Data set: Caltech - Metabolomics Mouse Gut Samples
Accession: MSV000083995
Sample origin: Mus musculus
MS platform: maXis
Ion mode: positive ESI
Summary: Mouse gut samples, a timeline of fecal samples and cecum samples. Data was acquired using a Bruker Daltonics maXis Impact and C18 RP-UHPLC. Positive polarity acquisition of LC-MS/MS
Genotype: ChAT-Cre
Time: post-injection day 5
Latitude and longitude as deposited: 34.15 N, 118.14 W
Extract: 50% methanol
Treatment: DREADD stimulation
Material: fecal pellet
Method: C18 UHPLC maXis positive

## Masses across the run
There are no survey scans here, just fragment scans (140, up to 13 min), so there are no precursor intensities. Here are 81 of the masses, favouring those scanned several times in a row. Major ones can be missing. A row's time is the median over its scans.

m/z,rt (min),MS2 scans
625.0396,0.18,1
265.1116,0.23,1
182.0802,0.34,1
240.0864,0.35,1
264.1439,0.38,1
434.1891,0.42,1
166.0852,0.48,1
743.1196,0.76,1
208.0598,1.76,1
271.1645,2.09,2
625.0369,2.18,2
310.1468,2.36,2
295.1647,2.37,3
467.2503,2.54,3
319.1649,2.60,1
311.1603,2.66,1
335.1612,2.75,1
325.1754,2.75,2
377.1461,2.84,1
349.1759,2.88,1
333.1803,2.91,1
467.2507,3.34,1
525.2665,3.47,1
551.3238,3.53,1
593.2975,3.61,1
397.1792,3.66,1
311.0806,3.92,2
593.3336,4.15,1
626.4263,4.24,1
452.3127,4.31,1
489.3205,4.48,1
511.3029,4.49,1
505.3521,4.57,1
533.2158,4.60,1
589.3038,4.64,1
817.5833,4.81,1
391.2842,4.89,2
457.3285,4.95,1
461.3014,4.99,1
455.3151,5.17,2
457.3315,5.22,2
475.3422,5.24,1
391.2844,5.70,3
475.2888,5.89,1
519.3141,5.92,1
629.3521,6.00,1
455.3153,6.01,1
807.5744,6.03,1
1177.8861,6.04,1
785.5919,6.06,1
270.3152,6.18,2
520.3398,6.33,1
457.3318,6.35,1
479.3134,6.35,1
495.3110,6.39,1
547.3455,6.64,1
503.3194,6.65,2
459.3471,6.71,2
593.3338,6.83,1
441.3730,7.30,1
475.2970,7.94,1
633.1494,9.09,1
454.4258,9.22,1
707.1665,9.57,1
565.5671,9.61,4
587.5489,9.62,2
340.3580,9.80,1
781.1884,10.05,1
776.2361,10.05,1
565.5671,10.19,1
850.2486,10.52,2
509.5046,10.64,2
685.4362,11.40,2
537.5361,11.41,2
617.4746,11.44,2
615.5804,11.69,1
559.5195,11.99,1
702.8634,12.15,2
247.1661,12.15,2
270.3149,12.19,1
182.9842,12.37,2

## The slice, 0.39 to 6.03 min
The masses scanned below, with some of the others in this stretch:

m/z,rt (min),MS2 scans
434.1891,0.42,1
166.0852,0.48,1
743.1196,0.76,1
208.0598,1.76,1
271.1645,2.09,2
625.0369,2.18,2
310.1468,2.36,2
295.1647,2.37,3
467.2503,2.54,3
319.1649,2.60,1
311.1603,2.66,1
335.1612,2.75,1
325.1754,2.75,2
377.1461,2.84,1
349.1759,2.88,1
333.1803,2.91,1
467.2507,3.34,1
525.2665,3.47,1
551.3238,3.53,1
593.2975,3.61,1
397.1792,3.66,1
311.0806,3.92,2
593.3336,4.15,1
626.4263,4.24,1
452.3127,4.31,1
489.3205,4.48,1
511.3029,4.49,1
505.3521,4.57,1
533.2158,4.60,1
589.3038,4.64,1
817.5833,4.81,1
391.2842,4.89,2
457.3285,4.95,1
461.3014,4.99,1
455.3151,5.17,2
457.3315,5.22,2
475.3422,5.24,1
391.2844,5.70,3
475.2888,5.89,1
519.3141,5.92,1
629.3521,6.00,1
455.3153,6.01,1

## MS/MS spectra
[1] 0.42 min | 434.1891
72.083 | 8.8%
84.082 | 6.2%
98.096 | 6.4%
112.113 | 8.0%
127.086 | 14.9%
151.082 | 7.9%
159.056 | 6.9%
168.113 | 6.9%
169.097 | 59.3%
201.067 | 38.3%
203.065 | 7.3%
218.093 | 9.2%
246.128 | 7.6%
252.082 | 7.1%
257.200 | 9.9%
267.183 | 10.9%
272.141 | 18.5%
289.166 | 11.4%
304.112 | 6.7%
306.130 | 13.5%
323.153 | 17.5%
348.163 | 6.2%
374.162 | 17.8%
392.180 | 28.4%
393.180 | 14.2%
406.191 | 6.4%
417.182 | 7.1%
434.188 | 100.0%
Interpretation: Ion C17H32N5O4S2+, likely [M+H]+ of C17H31N5O4S2; structure open. This scan alone may not settle the call. (p = 0.81).
Peaks:
98.096 C6H12N+
127.086 C6H11N2O+
168.113 C8H14N3O+
169.097 C8H13N2O2+
203.065 C8H15N2S2+
218.093 C8H16N3O2S+
246.128 C15H20NS+
267.183 C10H27N4O2S+
272.141 C12H22N3O2S+
289.166 C12H25N4O2S+
304.112 C12H22N3O2S2+
406.191 C16H32N5O3S2+ loss of CO
417.182 C17H31N5O3S2+•
434.188 precursor

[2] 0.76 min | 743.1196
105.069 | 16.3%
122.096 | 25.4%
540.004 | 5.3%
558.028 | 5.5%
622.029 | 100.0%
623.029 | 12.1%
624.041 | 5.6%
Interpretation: By mass alone: 122.096 C8H12N+, 105.069 C8H9+.

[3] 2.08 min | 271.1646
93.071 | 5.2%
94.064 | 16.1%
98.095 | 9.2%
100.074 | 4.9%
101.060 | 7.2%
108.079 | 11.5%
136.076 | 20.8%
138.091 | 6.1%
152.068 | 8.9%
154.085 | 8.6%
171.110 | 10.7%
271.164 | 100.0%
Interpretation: Ion C13H23N2O4+, likely [M+H]+ of C13H22N2O4; structure open. (p = 0.74).
Peaks:
94.064 C6H8N+
98.095 C6H12N+
100.074 C5H10NO+
101.060 C5H9O2+
108.079 C7H10N+
138.091 C8H12NO+
154.085 C8H12NO2+
271.164 precursor
Chance of each structure for C13H22N2O4 [M+H]+:
O=C(O)CCCCN=CCC=NCCCCC(=O)O (in silico), p=10%
other, p=90%

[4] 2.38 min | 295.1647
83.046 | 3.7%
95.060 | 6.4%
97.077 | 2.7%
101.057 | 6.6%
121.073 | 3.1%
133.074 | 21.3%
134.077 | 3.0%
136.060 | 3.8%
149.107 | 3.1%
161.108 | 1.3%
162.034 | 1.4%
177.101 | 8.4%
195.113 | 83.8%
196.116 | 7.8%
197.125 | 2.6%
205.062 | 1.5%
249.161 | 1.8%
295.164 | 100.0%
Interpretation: Best ion formula, uncertain: C15H23N2O4+. (p = 0.61).
Peaks:
95.060 C5H7N2+
133.074 C8H9N2+
136.060 C4H10NO4+
177.101 C10H13N2O+
195.113 C10H15N2O2+
295.164 precursor

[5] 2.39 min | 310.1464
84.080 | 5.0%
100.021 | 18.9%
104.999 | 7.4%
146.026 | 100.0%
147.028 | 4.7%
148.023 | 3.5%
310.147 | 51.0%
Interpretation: Ion C16H24NO3S+, likely [M+H]+ of C16H23NO3S; structure open. This scan alone may not settle the call. (p = 0.90).
Peaks:
84.080 C5H10N+
100.021 C4H6NS+
104.999 C3H5O2S+
146.026 C5H8NO2S+
310.147 precursor
Chance of each structure for C16H23NO3S [M+H]+:
CCC(C)(C)c1ccc(OCC2NC(C(=O)O)CS2)cc1, p=13%
Cc1ccc(C(C)(C)C)c(OCC2NC(C(=O)O)CS2)c1, p=3%
other, p=84%

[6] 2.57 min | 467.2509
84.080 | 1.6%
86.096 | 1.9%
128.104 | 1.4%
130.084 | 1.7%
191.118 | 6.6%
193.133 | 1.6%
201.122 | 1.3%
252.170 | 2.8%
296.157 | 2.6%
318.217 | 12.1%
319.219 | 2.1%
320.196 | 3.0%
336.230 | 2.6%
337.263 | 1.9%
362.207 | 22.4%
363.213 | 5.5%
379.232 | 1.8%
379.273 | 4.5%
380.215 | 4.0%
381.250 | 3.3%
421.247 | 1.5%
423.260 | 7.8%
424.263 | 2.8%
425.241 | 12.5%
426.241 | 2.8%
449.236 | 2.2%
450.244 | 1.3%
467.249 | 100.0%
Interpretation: Best ion formula, uncertain: C22H35N4O7+. (p = 0.58).
Peaks:
84.080 C5H10N+
86.096 C5H12N+
130.084 C6H12NO2+
191.118 C11H15N2O+
193.133 C11H17N2O+
201.122 C9H17N2O3+
296.157 C14H22N3O4+
336.230 C21H28N4+•
362.207 C19H28N3O4+
379.232 C19H31N4O4+ loss of C3H4O3
380.215 C19H30N3O5+ loss of C3H5NO2
381.250 C21H35NO5+•
423.260 C21H35N4O5+ loss of CO2
426.241 C20H34N4O6+•
449.236 C22H33N4O6+ loss of H2O
467.249 precursor
Chance of each structure for C22H34N4O7 [M+H]+:
CC(=O)NC(CCCCN=c1ccn(CCCCC(NC(C)=O)C(=O)O)c(C)c1O)C(=O)O, p=23%
other, p=77%

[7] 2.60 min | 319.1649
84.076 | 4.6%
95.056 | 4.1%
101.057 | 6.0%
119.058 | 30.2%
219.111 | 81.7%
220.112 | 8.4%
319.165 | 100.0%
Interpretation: Formula candidates: C17H23N2O4+ 0.46.

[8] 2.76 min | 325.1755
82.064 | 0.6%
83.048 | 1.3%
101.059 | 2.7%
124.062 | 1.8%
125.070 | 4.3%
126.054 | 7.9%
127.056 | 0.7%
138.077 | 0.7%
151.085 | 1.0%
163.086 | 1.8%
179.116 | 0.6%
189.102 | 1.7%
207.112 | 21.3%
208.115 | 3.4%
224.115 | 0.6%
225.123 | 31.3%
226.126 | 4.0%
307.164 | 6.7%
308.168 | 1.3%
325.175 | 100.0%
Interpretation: Best ion formula, uncertain: C16H25N2O5+. This spectrum alone may not be enough to confirm it. (p = 0.65).
Peaks:
83.048 C5H7O+
101.059 C5H9O2+
125.070 C6H9N2O+
126.054 C6H8NO2+
163.086 C9H11N2O+
189.102 C11H13N2O+
207.112 C11H15N2O2+
225.123 C11H17N2O3+
307.164 C16H23N2O4+ loss of H2O
325.175 precursor

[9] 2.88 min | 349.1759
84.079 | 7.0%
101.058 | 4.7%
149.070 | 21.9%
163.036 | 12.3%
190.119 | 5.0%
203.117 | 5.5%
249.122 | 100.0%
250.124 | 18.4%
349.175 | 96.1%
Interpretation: Best ion formula, uncertain: C18H25N2O5+. This scan alone may not settle the call. (p = 0.70).
Peaks:
84.079 C5H10N+
101.058 C5H9O2+
149.070 C8H9N2O+
203.117 C12H15N2O+
249.122 C13H17N2O3+
349.175 precursor

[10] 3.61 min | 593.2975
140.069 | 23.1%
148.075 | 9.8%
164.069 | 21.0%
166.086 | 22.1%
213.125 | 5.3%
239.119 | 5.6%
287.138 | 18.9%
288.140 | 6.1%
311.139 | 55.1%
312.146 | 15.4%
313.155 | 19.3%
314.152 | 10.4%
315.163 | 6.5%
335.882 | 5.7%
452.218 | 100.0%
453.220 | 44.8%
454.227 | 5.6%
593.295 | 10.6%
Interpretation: Ion C32H41N4O7+, likely [M+H]+ of C32H40N4O7; structure open. (p = 0.86). Class: Tetrapyrroles and derivatives.
Peaks:
148.075 C9H10NO+
164.069 C9H10NO2+
166.086 C9H12NO2+
287.138 C16H19N2O3+
314.152 C22H20NO+
315.163 C13H23N4O5+
454.227 C25H32N3O5+
593.295 precursor

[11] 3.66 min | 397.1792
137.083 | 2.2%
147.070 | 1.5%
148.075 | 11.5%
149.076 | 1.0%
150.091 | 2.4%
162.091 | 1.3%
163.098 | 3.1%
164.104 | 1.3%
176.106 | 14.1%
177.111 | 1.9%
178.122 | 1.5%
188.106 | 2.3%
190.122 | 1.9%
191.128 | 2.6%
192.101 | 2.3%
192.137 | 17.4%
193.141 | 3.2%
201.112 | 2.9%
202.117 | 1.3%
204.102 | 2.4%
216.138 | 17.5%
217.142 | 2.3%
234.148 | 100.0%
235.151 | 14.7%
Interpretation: Best ion formula, uncertain: C19H29N2O5S+. (p = 0.56).
Peaks:
148.075 C9H10NO+
176.106 C11H14NO+
192.137 C12H18NO+
216.138 C14H18NO+
234.148 C14H20NO2+

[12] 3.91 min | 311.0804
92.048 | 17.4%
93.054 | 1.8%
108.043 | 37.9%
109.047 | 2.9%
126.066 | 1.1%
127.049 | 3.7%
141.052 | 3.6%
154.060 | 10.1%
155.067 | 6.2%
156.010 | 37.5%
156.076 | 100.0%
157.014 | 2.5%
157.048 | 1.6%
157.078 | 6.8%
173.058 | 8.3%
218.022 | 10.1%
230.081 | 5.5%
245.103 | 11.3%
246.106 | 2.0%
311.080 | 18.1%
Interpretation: Likely Sulfadimethoxine, COc1cc(NS(=O)(=O)c2ccc(N)cc2)nc(OC)n1 (C12H14N4O4S, [M+H]+). (p = 0.79).
Peaks:
92.048 C6H6N+
108.043 C6H6NO+
154.060 C6H8N3O2+
156.010 C6H6NO2S+
156.076 C6H10N3O2+
218.022 C6H8N3O4S+ loss of C6H7N
245.103 C12H13N4O2+ loss of H2O2S
311.080 precursor
Chance of each structure for C12H14N4O4S [M+H]+:
Sulfadimethoxine, COc1cc(NS(=O)(=O)c2ccc(N)cc2)nc(OC)n1, p=79%
sulphamoprine, COc1cc(OC)nc(NS(=O)(=O)c2ccc(N)cc2)n1, p=9%
Sulfadoxine, COc1ncnc(NS(=O)(=O)c2ccc(N)cc2)c1OC, p=5%
other, p=7%

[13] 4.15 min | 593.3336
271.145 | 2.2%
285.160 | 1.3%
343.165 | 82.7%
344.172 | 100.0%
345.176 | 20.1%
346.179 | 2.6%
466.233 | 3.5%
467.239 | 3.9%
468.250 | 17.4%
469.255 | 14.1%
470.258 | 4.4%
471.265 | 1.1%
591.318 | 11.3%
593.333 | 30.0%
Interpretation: Ion C33H45N4O6+, likely [M+H]+ of C33H44N4O6; structure open. (p = 0.88).
Peaks:
344.172 C22H22N3O+
468.250 C31H34NO3+
469.255 C28H37O6+
593.333 precursor
Chance of each structure for C33H44N4O6 [M+H]+:
CCC1=C(C)C(=O)NC1CC1=NC(=Cc2[nH]c(CC3NC(=O)C(CC)C3C)c(C)c2CCC(=O)O)C(CCC(=O)O)=C1C (in silico), p=12%
CCC=C(C)C(Cc1[nH]c(C=C2N=C(CC3NC(=O)C(C)=C3CC)C(C)=C2CCC(=O)O)c(CCC(=O)O)c1C)NC=O, p=4%
other, p=84%

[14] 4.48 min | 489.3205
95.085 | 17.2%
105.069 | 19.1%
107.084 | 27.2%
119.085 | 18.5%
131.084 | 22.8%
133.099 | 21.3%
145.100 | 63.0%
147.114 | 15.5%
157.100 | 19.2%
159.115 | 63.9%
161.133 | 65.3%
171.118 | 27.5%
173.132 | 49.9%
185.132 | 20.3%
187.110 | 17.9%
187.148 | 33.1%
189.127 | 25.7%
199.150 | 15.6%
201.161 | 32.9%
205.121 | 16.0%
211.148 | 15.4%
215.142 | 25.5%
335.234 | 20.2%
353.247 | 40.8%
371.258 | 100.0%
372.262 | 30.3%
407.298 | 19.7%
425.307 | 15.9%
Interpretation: Ion C29H45O6+, likely [M+H]+ of C29H44O6; structure open. (p = 0.77).
Peaks:
95.085 C7H11+
105.069 C8H9+
107.084 C8H11+
119.085 C9H11+
131.084 C10H11+
145.100 C11H13+
157.100 C12H13+
159.115 C12H15+
161.133 C12H17+
173.132 C13H17+
185.132 C14H17+
187.110 C13H15O+
187.148 C14H19+
189.127 C13H17O+
201.161 C15H21+
205.121 C13H17O2+
211.148 C16H19+
215.142 C15H19O+
353.247 C24H33O2+
371.258 C24H35O3+
Chance of each structure for C29H44O6 [M+H]+:
CC1(C)CCC2(C(=O)O)CCC3=C(CCC4C3(C)CCC3C4(C)CC(O)C(O)C3(C)C(=O)O)C2C1, p=27%
other, p=73%

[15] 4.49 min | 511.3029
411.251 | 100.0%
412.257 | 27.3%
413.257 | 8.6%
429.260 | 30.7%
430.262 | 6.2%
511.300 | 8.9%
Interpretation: Elutes with scan 14, and together they fit one molecule, C29H44O6, as [M+H]+ there and [M+Na]+ here. That would make the ion C29H44NaO6+.

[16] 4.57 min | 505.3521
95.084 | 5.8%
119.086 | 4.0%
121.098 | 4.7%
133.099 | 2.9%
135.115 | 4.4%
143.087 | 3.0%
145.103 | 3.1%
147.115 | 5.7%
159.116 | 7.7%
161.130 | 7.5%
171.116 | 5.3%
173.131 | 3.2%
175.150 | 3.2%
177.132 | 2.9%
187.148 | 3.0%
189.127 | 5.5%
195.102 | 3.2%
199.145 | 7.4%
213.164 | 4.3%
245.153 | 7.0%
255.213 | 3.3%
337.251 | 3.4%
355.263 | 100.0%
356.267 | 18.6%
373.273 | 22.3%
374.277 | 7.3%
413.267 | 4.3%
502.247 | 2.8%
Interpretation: Best ion formula, uncertain: C30H49O6+. (p = 0.84). Class: Steroids and steroid derivatives.
Peaks:
95.084 C7H11+
119.086 C9H11+
135.115 C10H15+
147.115 C11H15+
159.116 C12H15+
171.116 C13H15+
189.127 C13H17O+
245.153 C16H21O2+
355.263 C24H35O2+
373.273 C24H37O3+
Chance of each structure for C30H50O7 [M+H-H2O]+:
CCCCOC(=O)COC(=O)CCC(C)C1CCC2C3C(O)CC4CC(O)CCC4(C)C3CC(O)C12C, p=7%
CCC(C)OC(=O)COC(=O)CCC(C)C1CCC2C3C(O)CC4CC(O)CCC4(C)C3CC(O)C12C, p=5%
CC(C)COC(=O)COC(=O)CCC(C)C1CCC2C3C(O)CC4CC(O)CCC4(C)C3CC(O)C12C, p=5%
other, p=83%

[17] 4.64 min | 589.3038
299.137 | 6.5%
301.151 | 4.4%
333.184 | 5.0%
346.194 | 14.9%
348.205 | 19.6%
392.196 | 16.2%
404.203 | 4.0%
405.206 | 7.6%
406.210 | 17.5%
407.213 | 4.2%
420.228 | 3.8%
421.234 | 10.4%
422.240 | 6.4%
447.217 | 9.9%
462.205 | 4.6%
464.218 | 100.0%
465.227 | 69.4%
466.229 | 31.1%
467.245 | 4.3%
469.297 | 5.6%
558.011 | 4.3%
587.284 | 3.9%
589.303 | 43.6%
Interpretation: Ion C33H41N4O6+, likely [M+H]+ of C33H40N4O6; structure open. (p = 0.86).
Peaks:
299.137 C17H19N2O3+
333.184 C23H25O2+
346.194 C15H28N3O6+
348.205 C22H26N3O+
406.210 C24H28N3O3+
422.240 C25H32N3O3+
462.205 C31H28NO3+
464.218 C31H30NO3+
589.303 precursor
Chance of each structure for C33H40N4O6 [M+H]+:
CC=C1C(=CC2=NC(=Cc3[nH]c(CC4NC(=O)C(CC)=C4C)c(C)c3CCC(=O)O)C(CCC(=O)O)=C2C)NC(=O)C1C (in silico), p=13%
other, p=87%

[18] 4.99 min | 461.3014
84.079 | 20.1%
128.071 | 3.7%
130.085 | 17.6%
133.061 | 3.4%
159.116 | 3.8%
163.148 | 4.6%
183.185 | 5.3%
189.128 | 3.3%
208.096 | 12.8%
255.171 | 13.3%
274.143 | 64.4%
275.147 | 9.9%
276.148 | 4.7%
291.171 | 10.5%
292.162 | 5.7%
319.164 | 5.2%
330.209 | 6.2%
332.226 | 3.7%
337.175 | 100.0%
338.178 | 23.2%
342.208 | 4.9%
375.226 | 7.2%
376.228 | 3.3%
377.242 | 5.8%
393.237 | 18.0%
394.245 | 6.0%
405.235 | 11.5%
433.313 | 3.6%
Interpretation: Ion C26H41N2O5+, likely [M+H]+ of C26H40N2O5; structure open. (p = 0.84).
Peaks:
84.079 C5H10N+
130.085 C6H12NO2+
163.148 C12H19+
183.185 C11H23N2+
208.096 C11H14NO3+
255.171 C18H23O+
274.143 C16H20NO3+
319.164 C17H23N2O4+
337.175 C17H25N2O5+
375.226 C21H31N2O4+ loss of C5H10O
393.237 C21H33N2O5+ loss of C5H8
405.235 C22H33N2O5+ loss of C4H8

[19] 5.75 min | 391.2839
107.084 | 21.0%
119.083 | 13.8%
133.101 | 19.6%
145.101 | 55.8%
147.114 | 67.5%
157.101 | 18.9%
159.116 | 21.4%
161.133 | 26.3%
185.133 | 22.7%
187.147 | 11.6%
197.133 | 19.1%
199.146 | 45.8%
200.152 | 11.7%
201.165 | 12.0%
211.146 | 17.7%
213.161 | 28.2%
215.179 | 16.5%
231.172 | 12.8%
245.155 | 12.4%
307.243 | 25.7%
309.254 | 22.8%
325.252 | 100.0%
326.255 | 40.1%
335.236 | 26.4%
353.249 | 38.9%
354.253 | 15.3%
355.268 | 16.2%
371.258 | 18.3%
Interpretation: [M+H]+ of C24H38O4; best candidate, uncertain: 12-Ketolithocholic acid, CC(CCC(=O)O)C1CCC2C3CCC4CC(O)CCC4(C)C3CC(=O)C12C. (p = 0.50).
Peaks:
107.084 C8H11+
133.101 C10H13+
145.101 C11H13+
157.101 C12H13+
159.116 C12H15+
187.147 C14H19+
199.146 C15H19+
211.146 C16H19+
213.161 C16H21+
215.179 C16H23+
231.172 C16H23O+
309.254 C23H33+
325.252 C23H33O+
Chance of each structure for C24H38O4 [M+H]+:
12-Ketolithocholic acid, CC(CCC(=O)O)C1CCC2C3CCC4CC(O)CCC4(C)C3CC(=O)C12C, p=50%
7beta-Hydroxy-12-oxo-5beta-cholan-24-oic Acid, CC(CCC(=O)O)C1CCC2C3C(O)CC4CCCCC4(C)C3CC(=O)C12C, p=4%
other, p=46%

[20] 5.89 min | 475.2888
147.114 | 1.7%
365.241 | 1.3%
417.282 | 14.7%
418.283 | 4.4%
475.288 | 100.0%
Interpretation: Ion C22H44NaO9+, likely [M+Na]+ of C22H44O9; structure open. This scan alone may not settle the call. (p = 0.74).
Chance of each structure for C22H44O9 [M+Na]+:
CCCCCCCCOCCOCCOCCOCCOCCOCCOCC(=O)O, p=33%
other, p=67%

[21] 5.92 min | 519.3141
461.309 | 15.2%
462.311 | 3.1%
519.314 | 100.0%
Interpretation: [M+Na]+ of C24H48O10; best candidate, uncertain: CCCCCCCCOCCOCCOCCOCCOCCOCCOCCOCC(=O)O. (p = 0.60).
Chance of each structure for C24H48O10 [M+Na]+:
CCCCCCCCOCCOCCOCCOCCOCCOCCOCCOCC(=O)O, p=60%
other, p=40%

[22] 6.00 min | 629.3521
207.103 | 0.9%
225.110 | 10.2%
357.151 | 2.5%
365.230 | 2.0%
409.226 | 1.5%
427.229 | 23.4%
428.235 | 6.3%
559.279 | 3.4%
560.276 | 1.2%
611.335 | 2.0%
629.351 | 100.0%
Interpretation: Best ion formula, uncertain: C30H54NaO12+. (p = 0.76).
Peaks:
611.335 C30H52NaO11+ loss of H2O
629.351 precursor

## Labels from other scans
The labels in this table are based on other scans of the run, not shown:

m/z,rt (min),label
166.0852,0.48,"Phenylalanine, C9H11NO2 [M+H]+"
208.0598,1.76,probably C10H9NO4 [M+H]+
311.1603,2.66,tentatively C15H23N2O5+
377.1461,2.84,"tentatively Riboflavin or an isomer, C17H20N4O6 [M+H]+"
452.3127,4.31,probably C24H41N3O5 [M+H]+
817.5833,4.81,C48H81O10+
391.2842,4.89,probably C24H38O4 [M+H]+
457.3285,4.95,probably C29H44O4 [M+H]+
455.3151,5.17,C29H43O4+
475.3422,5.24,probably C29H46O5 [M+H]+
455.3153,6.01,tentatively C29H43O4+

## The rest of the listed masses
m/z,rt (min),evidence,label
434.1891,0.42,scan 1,probably C17H31N5O4S2 [M+H]+
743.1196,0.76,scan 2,unlabelled
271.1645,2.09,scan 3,probably C13H22N2O4 [M+H]+
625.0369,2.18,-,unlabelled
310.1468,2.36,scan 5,probably C16H23NO3S [M+H]+
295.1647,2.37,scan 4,tentatively C15H23N2O4+
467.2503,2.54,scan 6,tentatively C22H35N4O7+
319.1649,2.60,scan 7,unlabelled
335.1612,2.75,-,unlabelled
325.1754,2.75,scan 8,tentatively C16H25N2O5+
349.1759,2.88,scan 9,tentatively C18H25N2O5+
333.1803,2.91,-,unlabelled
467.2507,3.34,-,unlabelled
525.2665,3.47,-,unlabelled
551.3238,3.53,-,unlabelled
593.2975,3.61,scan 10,probably C32H40N4O7 [M+H]+
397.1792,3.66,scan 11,tentatively C19H29N2O5S+
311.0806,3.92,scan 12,"likely Sulfadimethoxine, C12H14N4O4S [M+H]+, often an added standard"
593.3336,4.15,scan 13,probably C33H44N4O6 [M+H]+
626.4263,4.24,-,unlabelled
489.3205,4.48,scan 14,probably C29H44O6 [M+H]+
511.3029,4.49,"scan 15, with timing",probably [M+Na]+ of the molecule that gives 489.3205 (C29H44O6)
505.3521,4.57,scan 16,tentatively C30H49O6+
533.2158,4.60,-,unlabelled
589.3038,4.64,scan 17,probably C33H40N4O6 [M+H]+
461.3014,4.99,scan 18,probably C26H40N2O5 [M+H]+
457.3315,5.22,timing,probably [M+H-H2O]+ of the molecule that gives 475.3422 (C29H46O5)
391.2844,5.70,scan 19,"tentatively 12-Ketolithocholic acid, C24H38O4 [M+H]+"
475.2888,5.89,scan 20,probably C22H44O9 [M+Na]+
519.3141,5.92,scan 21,"tentatively CCCCCCCCOCCOCCOCCOCCOCCOCCOCCOCC(=O)O, C24H48O10 [M+Na]+, usually a lab contaminant"
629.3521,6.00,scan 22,tentatively C30H54NaO12+

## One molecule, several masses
- At 4.48 min, 2 masses probably come from one molecule, C29H44O6: 489.3205 [M+H]+ and 511.3029 [M+Na]+.
- At 5.24 min, 2 masses probably come from one molecule, C29H46O5: 475.3422 [M+H]+ and 457.3315 [M+H-H2O]+.